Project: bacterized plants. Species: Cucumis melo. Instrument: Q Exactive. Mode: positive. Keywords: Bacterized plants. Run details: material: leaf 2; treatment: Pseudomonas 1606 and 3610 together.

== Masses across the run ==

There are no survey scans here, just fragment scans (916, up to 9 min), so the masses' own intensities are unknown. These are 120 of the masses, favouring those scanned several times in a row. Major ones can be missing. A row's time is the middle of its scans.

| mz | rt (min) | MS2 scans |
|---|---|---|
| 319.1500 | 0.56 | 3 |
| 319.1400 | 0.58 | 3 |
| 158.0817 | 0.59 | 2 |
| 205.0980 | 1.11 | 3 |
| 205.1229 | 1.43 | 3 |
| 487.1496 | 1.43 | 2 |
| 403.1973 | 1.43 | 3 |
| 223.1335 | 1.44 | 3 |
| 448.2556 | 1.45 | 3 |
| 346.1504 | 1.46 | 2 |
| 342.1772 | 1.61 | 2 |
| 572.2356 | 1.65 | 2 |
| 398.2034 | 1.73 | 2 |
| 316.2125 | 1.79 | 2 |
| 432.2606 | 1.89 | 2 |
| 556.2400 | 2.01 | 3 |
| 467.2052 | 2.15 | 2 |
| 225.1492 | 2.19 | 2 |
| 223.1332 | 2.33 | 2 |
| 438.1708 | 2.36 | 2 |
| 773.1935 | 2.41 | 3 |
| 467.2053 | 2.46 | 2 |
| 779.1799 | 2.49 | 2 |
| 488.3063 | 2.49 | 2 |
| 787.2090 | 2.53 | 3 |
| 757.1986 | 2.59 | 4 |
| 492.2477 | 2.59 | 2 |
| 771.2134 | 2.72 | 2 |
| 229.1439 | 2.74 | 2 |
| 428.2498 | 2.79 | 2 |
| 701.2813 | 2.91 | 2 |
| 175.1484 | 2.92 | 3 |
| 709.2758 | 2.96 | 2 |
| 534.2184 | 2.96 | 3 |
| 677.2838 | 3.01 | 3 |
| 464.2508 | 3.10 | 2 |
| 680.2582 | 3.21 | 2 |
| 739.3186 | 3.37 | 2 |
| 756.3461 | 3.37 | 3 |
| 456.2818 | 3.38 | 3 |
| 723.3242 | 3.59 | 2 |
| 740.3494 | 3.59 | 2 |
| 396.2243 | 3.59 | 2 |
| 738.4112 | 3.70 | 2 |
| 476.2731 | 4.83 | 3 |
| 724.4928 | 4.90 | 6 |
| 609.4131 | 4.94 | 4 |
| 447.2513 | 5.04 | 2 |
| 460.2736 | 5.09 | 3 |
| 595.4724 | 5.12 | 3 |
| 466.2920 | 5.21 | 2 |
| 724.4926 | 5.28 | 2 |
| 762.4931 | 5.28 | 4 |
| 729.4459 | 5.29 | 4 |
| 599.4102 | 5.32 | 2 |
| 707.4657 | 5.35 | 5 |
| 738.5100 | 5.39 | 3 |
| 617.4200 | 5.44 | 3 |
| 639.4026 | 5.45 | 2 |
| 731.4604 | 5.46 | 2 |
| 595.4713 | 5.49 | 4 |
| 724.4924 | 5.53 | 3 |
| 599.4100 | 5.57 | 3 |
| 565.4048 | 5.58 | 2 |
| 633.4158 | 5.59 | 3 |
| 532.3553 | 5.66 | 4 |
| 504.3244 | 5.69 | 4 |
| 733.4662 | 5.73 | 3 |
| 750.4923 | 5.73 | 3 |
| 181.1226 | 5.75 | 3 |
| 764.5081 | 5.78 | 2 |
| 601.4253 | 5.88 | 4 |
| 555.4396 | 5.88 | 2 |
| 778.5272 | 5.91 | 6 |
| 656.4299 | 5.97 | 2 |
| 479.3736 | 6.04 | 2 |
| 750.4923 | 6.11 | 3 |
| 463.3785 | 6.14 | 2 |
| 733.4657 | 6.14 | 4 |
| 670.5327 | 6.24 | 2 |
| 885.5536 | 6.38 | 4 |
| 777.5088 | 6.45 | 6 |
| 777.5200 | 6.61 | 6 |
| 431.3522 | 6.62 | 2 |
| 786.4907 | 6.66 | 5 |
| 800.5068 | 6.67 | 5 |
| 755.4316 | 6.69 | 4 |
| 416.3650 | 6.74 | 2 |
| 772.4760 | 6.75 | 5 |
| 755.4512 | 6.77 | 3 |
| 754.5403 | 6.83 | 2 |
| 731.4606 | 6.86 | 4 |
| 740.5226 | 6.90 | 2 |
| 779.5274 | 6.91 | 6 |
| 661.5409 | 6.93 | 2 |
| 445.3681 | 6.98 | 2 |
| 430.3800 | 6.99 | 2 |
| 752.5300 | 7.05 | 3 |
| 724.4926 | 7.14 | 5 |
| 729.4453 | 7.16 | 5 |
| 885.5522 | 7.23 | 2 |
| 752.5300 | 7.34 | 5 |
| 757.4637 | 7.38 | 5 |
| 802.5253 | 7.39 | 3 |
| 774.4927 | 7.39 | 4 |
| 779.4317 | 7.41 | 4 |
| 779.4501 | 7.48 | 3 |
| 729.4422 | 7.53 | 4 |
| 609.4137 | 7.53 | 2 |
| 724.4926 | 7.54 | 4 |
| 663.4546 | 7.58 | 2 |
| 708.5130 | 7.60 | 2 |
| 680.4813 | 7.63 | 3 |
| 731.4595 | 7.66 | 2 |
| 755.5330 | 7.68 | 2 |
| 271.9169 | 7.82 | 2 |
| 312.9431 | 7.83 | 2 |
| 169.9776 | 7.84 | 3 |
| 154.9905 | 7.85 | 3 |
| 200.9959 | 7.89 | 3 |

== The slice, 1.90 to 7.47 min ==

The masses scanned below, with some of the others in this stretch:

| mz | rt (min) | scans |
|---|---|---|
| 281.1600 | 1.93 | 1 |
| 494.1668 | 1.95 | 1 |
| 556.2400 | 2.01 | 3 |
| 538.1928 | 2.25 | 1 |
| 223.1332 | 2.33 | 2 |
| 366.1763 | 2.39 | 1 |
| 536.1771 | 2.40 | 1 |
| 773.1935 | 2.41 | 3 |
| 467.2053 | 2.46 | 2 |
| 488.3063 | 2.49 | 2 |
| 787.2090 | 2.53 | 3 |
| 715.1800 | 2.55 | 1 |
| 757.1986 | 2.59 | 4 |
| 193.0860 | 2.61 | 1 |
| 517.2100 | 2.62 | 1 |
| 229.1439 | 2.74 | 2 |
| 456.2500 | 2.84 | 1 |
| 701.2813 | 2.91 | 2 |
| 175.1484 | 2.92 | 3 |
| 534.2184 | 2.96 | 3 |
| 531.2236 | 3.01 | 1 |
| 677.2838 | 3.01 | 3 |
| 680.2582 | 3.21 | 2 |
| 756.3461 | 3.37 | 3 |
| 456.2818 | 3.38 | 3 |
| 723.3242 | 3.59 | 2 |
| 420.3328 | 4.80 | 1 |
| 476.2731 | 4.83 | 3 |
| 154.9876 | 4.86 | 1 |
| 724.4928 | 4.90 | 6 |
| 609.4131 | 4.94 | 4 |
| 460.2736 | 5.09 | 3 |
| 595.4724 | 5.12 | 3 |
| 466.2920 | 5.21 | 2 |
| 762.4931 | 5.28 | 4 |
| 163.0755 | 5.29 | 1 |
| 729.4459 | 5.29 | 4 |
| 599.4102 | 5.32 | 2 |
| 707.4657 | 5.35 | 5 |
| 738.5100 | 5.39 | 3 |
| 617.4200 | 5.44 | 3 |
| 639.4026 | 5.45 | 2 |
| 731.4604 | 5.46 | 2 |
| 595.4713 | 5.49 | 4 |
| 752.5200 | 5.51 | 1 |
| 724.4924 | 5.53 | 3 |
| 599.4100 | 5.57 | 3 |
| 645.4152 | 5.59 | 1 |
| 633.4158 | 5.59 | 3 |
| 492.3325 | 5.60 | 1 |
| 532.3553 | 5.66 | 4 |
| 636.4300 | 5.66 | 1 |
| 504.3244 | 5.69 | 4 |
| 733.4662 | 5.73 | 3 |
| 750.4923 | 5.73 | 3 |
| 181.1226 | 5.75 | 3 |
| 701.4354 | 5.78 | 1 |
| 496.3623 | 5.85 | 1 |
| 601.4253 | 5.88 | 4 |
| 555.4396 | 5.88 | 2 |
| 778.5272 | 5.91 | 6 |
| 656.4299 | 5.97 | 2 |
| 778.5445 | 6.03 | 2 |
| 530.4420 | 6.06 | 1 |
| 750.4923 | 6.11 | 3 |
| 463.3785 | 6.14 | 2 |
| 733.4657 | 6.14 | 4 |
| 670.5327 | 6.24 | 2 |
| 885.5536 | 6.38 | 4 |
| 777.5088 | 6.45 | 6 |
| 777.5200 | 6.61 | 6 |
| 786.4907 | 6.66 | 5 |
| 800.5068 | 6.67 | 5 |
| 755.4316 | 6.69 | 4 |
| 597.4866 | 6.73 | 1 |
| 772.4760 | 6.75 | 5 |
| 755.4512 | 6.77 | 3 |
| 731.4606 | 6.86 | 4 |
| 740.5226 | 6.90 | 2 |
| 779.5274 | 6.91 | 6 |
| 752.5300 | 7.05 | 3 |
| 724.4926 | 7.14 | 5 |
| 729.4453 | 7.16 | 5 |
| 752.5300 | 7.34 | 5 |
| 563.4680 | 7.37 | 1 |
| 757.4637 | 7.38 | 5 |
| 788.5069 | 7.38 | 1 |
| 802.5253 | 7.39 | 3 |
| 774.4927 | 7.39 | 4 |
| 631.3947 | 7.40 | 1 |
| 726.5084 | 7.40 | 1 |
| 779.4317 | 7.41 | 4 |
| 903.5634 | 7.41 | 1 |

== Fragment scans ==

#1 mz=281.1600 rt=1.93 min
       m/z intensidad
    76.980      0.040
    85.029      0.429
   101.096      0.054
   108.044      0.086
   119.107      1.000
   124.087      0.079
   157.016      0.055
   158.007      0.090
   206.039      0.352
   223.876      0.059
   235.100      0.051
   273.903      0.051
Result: Ion C12H25O7+, likely [M+H]+ of C12H24O7; structure open.
Peaks: 85.029 = C4H5O2+; 101.096 = C6H13O+; 119.107 = C6H15O2+

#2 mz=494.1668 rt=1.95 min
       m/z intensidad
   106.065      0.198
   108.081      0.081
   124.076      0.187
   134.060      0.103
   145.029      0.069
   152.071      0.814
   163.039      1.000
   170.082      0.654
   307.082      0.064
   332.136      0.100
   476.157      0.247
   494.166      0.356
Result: Ion C23H28NO11+, likely [M+H]+ of C23H27NO11; structure open.
Possible structures for C23H27NO11 [M+H]+ (probability): Cc1ncc(COC2OC(COC(=O)C=Cc3ccc(O)c(O)c3)C(O)C(O)C2O)c(CO)c1O (in silico): 13%; something else: 87%
Peaks: 106.065 = C7H8N+; 108.081 = C7H10N+; 124.076 = C7H10NO+; 134.060 = C8H8NO+; 145.029 = C9H5O2+; 152.071 = C8H10NO2+; 163.039 = C9H7O3+; 170.082 = C8H12NO3+; 307.082 = C15H15O7+; 476.157 = C23H26NO10+ (H2O lost); 494.166 = precursor

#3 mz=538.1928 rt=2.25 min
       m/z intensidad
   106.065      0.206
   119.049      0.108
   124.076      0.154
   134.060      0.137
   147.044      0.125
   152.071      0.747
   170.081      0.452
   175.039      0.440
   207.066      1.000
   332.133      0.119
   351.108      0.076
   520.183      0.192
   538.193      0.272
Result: Ion C25H32NO12+, likely [M+H]+ of C25H31NO12; structure open.
Possible structures for C25H31NO12 [M+H]+ (probability): COc1cc(C=CC(=O)OCC2OC(OCc3cnc(C)c(O)c3CO)C(O)C(O)C2O)cc(OC)c1O (in silico): 19%; something else: 81%
Peaks: 106.065 = C7H8N+; 119.049 = C8H7O+; 124.076 = C7H10NO+; 134.060 = C8H8NO+; 147.044 = C9H7O2+; 152.071 = C8H10NO2+; 170.081 = C8H12NO3+; 175.039 = C10H7O3+; 207.066 = C11H11O4+; 332.133 = C14H22NO8+; 351.108 = C17H19O8+; 520.183 = C25H30NO11+ (H2O lost); 538.193 = precursor

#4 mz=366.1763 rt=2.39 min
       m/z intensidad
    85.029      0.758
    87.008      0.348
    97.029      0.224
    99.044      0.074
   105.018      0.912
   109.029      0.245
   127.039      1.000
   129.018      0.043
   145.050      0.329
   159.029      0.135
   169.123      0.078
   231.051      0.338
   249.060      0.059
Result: Ion C15H28NO9+, likely [M+NH4]+ of C15H24O9; structure open.
Possible structures for C15H24O9 [M+NH4]+ (probability): CCC=CCCOC1OC(COC(=O)CC(=O)O)C(O)C(O)C1O: 43%; something else: 57%
Peaks: 85.029 = C4H5O2+; 87.008 = C3H3O3+; 97.029 = C5H5O2+; 99.044 = C5H7O2+; 105.018 = C3H5O4+; 109.029 = C6H5O2+; 127.039 = C6H7O3+; 129.018 = C5H5O4+; 145.050 = C6H9O4+; 159.029 = C6H7O5+; 169.123 = C10H17O2+; 249.060 = C9H13O8+

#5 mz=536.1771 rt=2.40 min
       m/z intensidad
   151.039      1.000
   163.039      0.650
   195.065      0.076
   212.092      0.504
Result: Composition C25H30NO12+; not identified further.
Peaks: 151.039 = C8H7O3+; 163.039 = C9H7O3+; 195.065 = C10H11O4+; 212.092 = C10H14NO4+

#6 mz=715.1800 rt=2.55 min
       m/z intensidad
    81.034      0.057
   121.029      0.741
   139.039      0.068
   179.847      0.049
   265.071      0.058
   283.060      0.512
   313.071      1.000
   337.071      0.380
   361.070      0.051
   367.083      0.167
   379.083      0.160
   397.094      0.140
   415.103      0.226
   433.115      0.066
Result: Low-mass fragments fit 139.039 C7H7O3+, 81.034 C5H5O+. Ranked ion formulas (unconfirmed): C24H35N4O21+, score 0.12.

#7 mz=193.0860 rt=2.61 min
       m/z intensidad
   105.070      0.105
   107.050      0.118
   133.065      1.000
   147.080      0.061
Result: Composition C11H13O3+; not identified further.
Peaks: 105.070 = C8H9+ (C3H4O3 lost); 107.050 = C7H7O+ (C4H6O2 lost); 133.065 = C9H9O+ (C2H4O2 lost); 147.080 = C10H11O+ (CH2O2 lost)

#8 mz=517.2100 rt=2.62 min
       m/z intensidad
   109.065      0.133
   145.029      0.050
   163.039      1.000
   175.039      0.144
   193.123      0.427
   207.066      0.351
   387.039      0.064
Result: Composition C27H33O10+; not identified further.
Peaks: 109.065 = C7H9O+; 145.029 = C9H5O2+; 163.039 = C9H7O3+; 175.039 = C10H7O3+; 193.123 = C12H17O2+; 207.066 = C11H11O4+

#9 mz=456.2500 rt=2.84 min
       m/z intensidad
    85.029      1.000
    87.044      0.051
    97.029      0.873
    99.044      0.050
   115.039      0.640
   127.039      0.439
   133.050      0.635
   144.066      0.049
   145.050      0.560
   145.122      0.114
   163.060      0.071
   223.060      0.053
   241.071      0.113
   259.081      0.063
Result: Ranked ion formulas (unconfirmed): C25H34N3O5+, score 0.74. The first would be C25H33N3O5 as [M+H]+. If C25H34N3O5+: fragment formulas: 223.060 C11H11O5+, 163.060 C6H11O5+, 145.122 C8H17O2+, 145.050 C6H9O4+, 144.066 C6H10NO3+, 133.050 C5H9O4+, 127.039 C6H7O3+, 115.039 C5H7O3+, 99.044 C5H7O2+, 97.029 C5H5O2+, 87.044 C4H7O2+, 85.029 C4H5O2+.

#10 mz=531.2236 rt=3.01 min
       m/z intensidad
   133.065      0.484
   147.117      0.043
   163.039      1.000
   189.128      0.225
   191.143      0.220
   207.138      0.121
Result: Composition C28H35O10+; not identified further.
Peaks: 133.065 = C9H9O+; 147.117 = C11H15+; 163.039 = C9H7O3+; 189.128 = C13H17O+; 191.143 = C13H19O+; 207.138 = C13H19O2+

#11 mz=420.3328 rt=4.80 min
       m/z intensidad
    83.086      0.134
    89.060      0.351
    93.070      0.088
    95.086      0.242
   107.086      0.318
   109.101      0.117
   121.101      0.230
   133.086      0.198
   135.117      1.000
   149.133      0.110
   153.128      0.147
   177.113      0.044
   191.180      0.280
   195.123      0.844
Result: Ion C22H46NO6+, likely [M+NH4]+ of C22H42O6; structure open.
Peaks: 83.086 = C6H11+; 93.070 = C7H9+; 95.086 = C7H11+; 107.086 = C8H11+; 109.101 = C8H13+; 121.101 = C9H13+; 135.117 = C10H15+; 149.133 = C11H17+; 153.128 = C10H17O+; 191.180 = C14H23+; 195.123 = C8H19O5+

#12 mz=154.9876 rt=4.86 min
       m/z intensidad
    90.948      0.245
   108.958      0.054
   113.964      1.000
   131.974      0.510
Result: Likely inorganic or metal-containing ion.

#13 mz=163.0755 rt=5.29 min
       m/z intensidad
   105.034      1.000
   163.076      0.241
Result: Ion C10H11O2+, likely [M+H]+ of C10H10O2; structure open.
Possible structures for C10H10O2 [M+H]+ (probability): Allyl benzoate, C=CCOC(=O)c1ccccc1: 18%; Benzoylacetone, CC(=O)CC(=O)c1ccccc1: 18%; 1-(7-methoxycyclohepta-1,3,4,6-tetraen-1-yl)ethanone, COC1=CC=C=CC=C1C(C)=O: 15%; something else: 49%
Peaks: 105.034 = C7H5O+ (C3H6O lost); 163.076 = precursor

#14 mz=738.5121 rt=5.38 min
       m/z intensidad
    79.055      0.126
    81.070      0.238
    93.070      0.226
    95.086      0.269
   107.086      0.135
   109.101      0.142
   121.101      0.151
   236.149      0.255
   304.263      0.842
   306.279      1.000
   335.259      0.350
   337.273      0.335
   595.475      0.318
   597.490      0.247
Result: Ion C41H73NO8P+, likely [M+H]+ of C41H72NO8P; structure open. Likely class: Glycerophospholipids.
Peaks: 79.055 = C6H7+; 81.070 = C6H9+; 93.070 = C7H9+; 95.086 = C7H11+; 107.086 = C8H11+; 109.101 = C8H13+; 121.101 = C9H13+; 236.149 = C10H22NO5+; 304.263 = C20H34NO+; 306.279 = C20H36NO+; 335.259 = C21H35O3+; 337.273 = C21H37O3+; 595.475 = C39H63O4+; 597.490 = C39H65O4+

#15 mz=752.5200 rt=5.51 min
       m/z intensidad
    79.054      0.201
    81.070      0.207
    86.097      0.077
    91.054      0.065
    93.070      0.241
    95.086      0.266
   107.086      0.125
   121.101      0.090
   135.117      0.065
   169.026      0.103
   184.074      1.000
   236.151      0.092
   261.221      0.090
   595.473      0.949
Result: Fragments are those of a phosphatidylcholine. Mass fits PC 34:5, C42H74NO8P, as [M+H]+.
Peaks: 79.054 = C6H7+; 81.070 = C6H9+; 86.097 = C5H12N+; 91.054 = C7H7+; 93.070 = C7H9+; 95.086 = C7H11+; 107.086 = C8H11+; 121.101 = C9H13+; 135.117 = C10H15+; 169.026 = C4H10O5P+; 184.074 = C5H15NO4P+; 261.221 = C18H29O+; 595.473 = C39H63O4+

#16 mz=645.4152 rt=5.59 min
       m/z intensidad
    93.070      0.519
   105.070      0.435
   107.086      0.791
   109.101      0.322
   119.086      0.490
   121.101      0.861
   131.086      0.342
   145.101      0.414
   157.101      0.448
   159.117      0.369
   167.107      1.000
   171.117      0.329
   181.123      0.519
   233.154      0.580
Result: Tentative composition C41H57O6+.
Peaks: 93.070 = C7H9+; 105.070 = C8H9+; 107.086 = C8H11+; 109.101 = C8H13+; 119.086 = C9H11+; 121.101 = C9H13+; 131.086 = C10H11+; 145.101 = C11H13+; 157.101 = C12H13+; 159.117 = C12H15+; 167.107 = C10H15O2+; 171.117 = C13H15+; 181.123 = C11H17O2+; 233.154 = C15H21O2+

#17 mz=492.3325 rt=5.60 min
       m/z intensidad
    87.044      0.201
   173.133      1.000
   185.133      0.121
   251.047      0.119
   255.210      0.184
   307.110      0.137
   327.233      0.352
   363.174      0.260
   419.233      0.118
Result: Ion C28H46NO6+, likely [M+NH4]+ of C28H42O6; structure open.
Possible structures for C28H42O6 [M+NH4]+ (probability): CC(=O)OCCOCCOCCOC(=O)C1(C)CCCC2(C)c3ccc(C(C)C)cc3CCC12 (in silico): 23%; something else: 77%
Peaks: 87.044 = C4H7O2+; 173.133 = C13H17+; 185.133 = C14H17+; 255.210 = C19H27+; 327.233 = C22H31O2+

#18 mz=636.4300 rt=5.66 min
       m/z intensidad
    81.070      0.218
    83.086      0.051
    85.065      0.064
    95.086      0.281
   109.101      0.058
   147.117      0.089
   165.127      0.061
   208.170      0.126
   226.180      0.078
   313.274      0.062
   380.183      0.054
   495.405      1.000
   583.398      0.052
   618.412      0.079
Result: Low-mass fragments fit 165.127 C11H17O+, 147.117 C11H15+, 109.101 C8H13+, 95.086 C7H11+, 85.065 C5H9O+, 83.086 C6H11+, 81.070 C6H9+. Ranked ion formulas (unconfirmed): C36H62NO6S+, score 0.30; C32H62NO11+, score 0.12.

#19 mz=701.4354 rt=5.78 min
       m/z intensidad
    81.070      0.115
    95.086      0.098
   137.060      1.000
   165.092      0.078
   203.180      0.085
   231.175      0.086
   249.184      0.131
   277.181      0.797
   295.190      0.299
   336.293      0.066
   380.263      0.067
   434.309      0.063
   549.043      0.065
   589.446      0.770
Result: Low-mass fragments fit 165.092 C10H13O2+, 95.086 C7H11+, 81.070 C6H9+.

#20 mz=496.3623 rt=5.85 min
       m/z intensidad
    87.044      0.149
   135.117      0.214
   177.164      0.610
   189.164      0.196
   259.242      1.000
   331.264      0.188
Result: Ion C28H50NO6+, likely [M+NH4]+ of C28H46O6; structure open. Likely class: Prenol lipids.
Peaks: 87.044 = C4H7O2+; 135.117 = C10H15+; 177.164 = C13H21+; 189.164 = C14H21+; 259.242 = C19H31+; 331.264 = C22H35O2+

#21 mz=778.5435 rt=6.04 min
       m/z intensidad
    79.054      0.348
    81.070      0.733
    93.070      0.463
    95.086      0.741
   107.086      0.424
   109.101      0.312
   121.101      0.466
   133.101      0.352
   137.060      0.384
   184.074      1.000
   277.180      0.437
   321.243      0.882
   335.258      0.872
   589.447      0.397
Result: The ion is best explained as C44H76NO10+.
Peaks: 79.054 = C6H7+; 81.070 = C6H9+; 93.070 = C7H9+; 95.086 = C7H11+; 107.086 = C8H11+; 109.101 = C8H13+; 121.101 = C9H13+; 133.101 = C10H13+; 137.060 = C8H9O2+; 277.180 = C17H25O3+; 321.243 = C20H33O3+; 335.258 = C21H35O3+; 589.447 = C36H61O6+

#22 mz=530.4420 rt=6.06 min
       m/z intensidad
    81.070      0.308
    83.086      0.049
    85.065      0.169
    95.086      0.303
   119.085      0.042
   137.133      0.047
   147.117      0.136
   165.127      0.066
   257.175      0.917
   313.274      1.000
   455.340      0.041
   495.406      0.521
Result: Composition C30H60NO6+; not identified further. Likely class: Glycerolipids.
Peaks: 81.070 = C6H9+; 83.086 = C6H11+; 85.065 = C5H9O+; 95.086 = C7H11+; 119.085 = C9H11+; 137.133 = C10H17+; 147.117 = C11H15+; 165.127 = C11H17O+; 257.175 = C14H25O4+; 313.274 = C19H37O3+; 495.406 = C30H55O5+ (H2O + NH3 lost)

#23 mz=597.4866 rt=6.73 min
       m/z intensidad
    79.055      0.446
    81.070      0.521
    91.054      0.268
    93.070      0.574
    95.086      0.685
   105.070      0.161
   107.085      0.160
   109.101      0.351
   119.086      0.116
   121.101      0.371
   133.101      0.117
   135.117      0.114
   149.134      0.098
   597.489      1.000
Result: Tentative composition C39H65O4+.
Peaks: 79.055 = C6H7+; 81.070 = C6H9+; 91.054 = C7H7+; 93.070 = C7H9+; 95.086 = C7H11+; 105.070 = C8H9+; 107.085 = C8H11+; 109.101 = C8H13+; 119.086 = C9H11+; 121.101 = C9H13+; 133.101 = C10H13+; 135.117 = C10H15+; 597.489 = precursor

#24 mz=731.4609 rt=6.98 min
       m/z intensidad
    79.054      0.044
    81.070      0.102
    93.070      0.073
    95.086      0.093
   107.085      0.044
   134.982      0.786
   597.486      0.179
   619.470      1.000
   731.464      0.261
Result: Ion C40H69NaO8P+, likely [M+Na]+ of C40H69O8P; structure open. Likely class: Glycerophospholipids.
Peaks: 79.054 = C6H7+; 81.070 = C6H9+; 93.070 = C7H9+; 95.086 = C7H11+; 107.085 = C8H11+; 134.982 = CH5NaO4P+; 731.464 = precursor

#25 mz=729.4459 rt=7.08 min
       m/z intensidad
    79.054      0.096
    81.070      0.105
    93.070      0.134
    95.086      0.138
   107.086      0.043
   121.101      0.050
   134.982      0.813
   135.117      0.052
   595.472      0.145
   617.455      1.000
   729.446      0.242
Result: CCC=CCC=CCC=CCCCCCCCC(=O)OCC(COP(=O)(O)OC)OC(=O)CCCCCCCC=CCC=CCC=CCC or a close isomer (C40H67O8P, [M+Na]+).
Possible structures for C40H67O8P [M+Na]+ (probability): CCC=CCC=CCC=CCCCCCCCC(=O)OCC(COP(=O)(O)OC)OC(=O)CCCCCCCC=CCC=CCC=CCC: 38%; CCC=CCC=CCC=CCC=CCCCCCCC(=O)OC(COC(=O)CCCCCCCC=CCC=CCCC)COP(=O)(O)OC: 7%; something else: 55%
Peaks: 79.054 = C6H7+; 81.070 = C6H9+; 93.070 = C7H9+; 95.086 = C7H11+; 107.086 = C8H11+; 121.101 = C9H13+; 134.982 = CH5NaO4P+; 135.117 = C10H15+; 729.446 = precursor

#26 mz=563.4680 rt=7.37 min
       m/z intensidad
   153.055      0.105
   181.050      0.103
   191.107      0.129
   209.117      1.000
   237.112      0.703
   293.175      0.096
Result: Composition C35H63O5+; not identified further.
Peaks: 153.055 = C8H9O3+; 181.050 = C9H9O4+; 191.107 = C12H15O2+; 209.117 = C12H17O3+; 237.112 = C13H17O4+; 293.175 = C17H25O4+

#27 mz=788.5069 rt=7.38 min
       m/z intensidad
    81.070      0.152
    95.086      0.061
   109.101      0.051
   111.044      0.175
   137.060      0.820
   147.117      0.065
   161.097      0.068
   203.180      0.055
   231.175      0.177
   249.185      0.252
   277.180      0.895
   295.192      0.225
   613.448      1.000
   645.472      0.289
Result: Low-mass fragments fit 147.117 C11H15+, 111.044 C6H7O2+, 109.101 C8H13+, 95.086 C7H11+, 81.070 C6H9+.

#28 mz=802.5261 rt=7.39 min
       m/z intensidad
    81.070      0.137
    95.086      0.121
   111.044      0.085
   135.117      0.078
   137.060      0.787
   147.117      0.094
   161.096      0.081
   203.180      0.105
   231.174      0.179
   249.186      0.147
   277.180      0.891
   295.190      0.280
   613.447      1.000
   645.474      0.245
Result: Low-mass fragments fit 147.117 C11H15+, 135.117 C10H15+, 111.044 C6H7O2+, 95.086 C7H11+, 81.070 C6H9+.

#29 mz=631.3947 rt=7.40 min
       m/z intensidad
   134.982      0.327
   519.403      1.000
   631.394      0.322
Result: Ion C31H61NaO9P+, likely [M+Na]+ of C31H61O9P; structure open. Another ion of the same compound would help confirm this.
Peaks: 134.982 = CH5NaO4P+; 519.403 = C30H56NaO5+; 631.394 = precursor

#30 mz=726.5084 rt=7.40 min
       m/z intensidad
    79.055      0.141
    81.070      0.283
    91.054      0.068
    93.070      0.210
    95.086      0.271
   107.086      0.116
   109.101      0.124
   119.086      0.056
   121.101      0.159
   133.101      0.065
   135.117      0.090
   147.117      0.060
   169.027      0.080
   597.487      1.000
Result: Composition C40H73NO8P+; not identified further.
Peaks: 79.055 = C6H7+; 81.070 = C6H9+; 91.054 = C7H7+; 93.070 = C7H9+; 95.086 = C7H11+; 107.086 = C8H11+; 109.101 = C8H13+; 119.086 = C9H11+; 121.101 = C9H13+; 133.101 = C10H13+; 135.117 = C10H15+; 147.117 = C11H15+; 169.027 = C4H10O5P+

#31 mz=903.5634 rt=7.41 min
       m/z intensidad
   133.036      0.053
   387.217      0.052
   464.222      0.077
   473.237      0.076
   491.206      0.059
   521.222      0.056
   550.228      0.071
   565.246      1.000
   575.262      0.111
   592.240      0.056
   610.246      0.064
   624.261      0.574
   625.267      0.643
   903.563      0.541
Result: Tentative composition C55H75N4O7+. Another ion of the same compound would help confirm this.
Peaks: 491.206 = C29H31O7+; 565.246 = C33H33N4O5+; 575.262 = C32H37N3O7+•; 624.261 = C35H36N4O7+•; 625.267 = C35H37N4O7+; 903.563 = precursor

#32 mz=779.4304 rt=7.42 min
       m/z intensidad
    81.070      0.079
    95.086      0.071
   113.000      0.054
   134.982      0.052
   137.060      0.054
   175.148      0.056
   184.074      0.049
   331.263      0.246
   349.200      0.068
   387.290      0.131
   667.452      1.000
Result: Low-mass fragments fit 95.086 C7H11+, 81.070 C6H9+.

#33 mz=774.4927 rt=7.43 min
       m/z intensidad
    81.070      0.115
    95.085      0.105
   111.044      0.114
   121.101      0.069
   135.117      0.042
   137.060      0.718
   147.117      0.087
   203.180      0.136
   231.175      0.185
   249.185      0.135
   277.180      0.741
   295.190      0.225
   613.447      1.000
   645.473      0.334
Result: Low-mass fragments fit 147.117 C11H15+, 121.101 C9H13+, 111.044 C6H7O2+, 95.085 C7H11+, 81.070 C6H9+.

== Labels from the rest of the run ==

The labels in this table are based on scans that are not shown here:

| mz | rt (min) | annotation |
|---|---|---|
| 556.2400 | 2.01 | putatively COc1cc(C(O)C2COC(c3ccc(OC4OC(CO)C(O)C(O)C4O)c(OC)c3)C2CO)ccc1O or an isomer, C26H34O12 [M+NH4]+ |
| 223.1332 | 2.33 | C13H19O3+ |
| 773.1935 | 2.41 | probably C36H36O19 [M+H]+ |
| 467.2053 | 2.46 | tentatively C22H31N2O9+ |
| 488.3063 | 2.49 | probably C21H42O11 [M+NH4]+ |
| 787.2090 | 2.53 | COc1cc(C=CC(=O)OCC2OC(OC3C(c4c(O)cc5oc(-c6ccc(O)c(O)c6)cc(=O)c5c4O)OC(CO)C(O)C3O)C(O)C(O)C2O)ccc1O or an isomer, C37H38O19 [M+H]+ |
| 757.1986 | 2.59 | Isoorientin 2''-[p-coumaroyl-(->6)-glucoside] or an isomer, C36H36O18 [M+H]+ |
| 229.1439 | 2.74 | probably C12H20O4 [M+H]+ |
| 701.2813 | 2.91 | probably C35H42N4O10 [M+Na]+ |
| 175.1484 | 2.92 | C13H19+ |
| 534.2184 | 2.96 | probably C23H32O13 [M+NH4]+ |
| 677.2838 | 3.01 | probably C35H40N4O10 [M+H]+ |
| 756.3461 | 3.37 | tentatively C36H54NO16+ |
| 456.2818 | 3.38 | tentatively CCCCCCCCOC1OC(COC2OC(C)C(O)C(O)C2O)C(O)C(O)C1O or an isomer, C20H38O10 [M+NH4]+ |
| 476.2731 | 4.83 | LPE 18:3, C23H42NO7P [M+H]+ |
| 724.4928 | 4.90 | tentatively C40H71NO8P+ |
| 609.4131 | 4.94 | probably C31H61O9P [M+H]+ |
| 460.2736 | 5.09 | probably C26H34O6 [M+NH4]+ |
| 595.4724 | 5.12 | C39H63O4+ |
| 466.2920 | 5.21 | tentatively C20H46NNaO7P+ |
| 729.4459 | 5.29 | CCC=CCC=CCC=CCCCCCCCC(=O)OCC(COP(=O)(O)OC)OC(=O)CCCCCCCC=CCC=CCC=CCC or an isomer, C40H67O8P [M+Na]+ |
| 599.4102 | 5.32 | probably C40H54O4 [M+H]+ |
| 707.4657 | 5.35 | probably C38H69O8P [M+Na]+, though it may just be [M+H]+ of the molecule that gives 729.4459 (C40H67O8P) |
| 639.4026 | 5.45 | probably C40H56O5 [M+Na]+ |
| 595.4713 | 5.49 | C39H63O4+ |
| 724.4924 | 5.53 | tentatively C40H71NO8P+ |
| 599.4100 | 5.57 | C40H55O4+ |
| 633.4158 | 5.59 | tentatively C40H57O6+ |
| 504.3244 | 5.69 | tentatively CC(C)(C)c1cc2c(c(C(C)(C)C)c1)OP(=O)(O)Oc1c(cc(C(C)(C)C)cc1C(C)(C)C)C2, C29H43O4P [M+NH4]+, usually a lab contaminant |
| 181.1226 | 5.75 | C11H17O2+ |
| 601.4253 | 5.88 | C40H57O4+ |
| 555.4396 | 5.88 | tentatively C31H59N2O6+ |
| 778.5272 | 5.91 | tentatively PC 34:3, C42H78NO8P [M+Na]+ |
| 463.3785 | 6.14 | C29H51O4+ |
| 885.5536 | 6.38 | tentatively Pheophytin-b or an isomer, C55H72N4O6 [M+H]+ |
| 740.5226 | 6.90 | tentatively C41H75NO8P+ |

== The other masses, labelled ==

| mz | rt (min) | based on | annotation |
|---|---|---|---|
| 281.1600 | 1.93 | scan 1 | probably C12H24O7 [M+H]+ |
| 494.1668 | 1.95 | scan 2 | probably C23H27NO11 [M+H]+ |
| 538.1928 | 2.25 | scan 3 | probably C25H31NO12 [M+H]+ |
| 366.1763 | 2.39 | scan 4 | probably C15H24O9 [M+NH4]+ |
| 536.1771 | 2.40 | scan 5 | C25H30NO12+ |
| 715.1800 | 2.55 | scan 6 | unknown |
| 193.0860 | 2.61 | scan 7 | C11H13O3+ |
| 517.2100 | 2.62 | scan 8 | C27H33O10+ |
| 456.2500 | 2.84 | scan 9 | unknown |
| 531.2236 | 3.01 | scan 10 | C28H35O10+ |
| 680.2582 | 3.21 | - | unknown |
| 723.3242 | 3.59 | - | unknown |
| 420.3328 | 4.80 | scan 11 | probably C22H42O6 [M+NH4]+ |
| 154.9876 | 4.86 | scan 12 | probably an inorganic or metal-containing ion |
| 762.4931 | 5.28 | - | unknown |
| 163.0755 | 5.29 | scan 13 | probably C10H10O2 [M+H]+ |
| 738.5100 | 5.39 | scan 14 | probably C41H72NO8P [M+H]+ |
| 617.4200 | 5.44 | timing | probably [M+H]+ of the molecule that gives 639.4026 (C40H56O5) |
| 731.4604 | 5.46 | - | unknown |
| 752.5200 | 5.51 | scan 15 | PC 34:5, C42H74NO8P [M+H]+ |
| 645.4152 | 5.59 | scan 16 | tentatively C41H57O6+ |
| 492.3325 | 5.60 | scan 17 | probably C28H42O6 [M+NH4]+ |
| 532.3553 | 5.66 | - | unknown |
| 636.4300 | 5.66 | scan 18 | unknown |
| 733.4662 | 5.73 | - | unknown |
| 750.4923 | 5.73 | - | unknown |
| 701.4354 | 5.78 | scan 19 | unknown |
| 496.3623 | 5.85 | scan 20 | probably C28H46O6 [M+NH4]+ |
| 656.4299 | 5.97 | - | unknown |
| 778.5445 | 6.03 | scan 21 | C44H76NO10+ |
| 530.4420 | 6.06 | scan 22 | C30H60NO6+ |
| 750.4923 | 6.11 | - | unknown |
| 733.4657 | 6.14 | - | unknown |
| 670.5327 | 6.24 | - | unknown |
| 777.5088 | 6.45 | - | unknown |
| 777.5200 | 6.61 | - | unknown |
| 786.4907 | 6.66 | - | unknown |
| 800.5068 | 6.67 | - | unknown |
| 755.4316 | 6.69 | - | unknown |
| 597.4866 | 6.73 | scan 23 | tentatively C39H65O4+ |
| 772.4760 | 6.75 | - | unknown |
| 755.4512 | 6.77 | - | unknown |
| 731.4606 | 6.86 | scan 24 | probably C40H69O8P [M+Na]+ |
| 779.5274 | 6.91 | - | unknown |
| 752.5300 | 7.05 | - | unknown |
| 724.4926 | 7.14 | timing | probably [M+NH4]+ of the molecule that gives 729.4453 (C40H67O8P) |
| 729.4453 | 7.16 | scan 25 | CCC=CCC=CCC=CCCCCCCCC(=O)OCC(COP(=O)(O)OC)OC(=O)CCCCCCCC=CCC=CCC=CCC or an isomer, C40H67O8P [M+Na]+ |
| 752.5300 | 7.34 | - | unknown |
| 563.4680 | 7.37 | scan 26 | C35H63O5+ |
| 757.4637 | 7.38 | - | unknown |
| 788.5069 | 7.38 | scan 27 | unknown |
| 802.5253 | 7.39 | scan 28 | unknown |
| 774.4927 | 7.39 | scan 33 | unknown |
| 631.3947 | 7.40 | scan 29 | probably C31H61O9P [M+Na]+ |
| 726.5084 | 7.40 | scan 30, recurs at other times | C40H73NO8P+ (perhaps background, or a peak's tail) |
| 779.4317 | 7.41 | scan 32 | unknown |
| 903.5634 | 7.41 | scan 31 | tentatively C55H75N4O7+ |

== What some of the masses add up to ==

- At 5.45 min, 2 masses probably come from one molecule, C40H56O5: 639.4026 [M+Na]+ and 617.4200 [M+H]+.
- At 7.16 min, 2 masses probably come from one molecule, CCC=CCC=CCC=CCCCCCCCC(=O)OCC(COP(=O)(O)OC)OC(=O)CCCCCCCC=CCC=CCC=CCC or an isomer (C40H67O8P): 729.4453 [M+Na]+ and 724.4926 [M+NH4]+.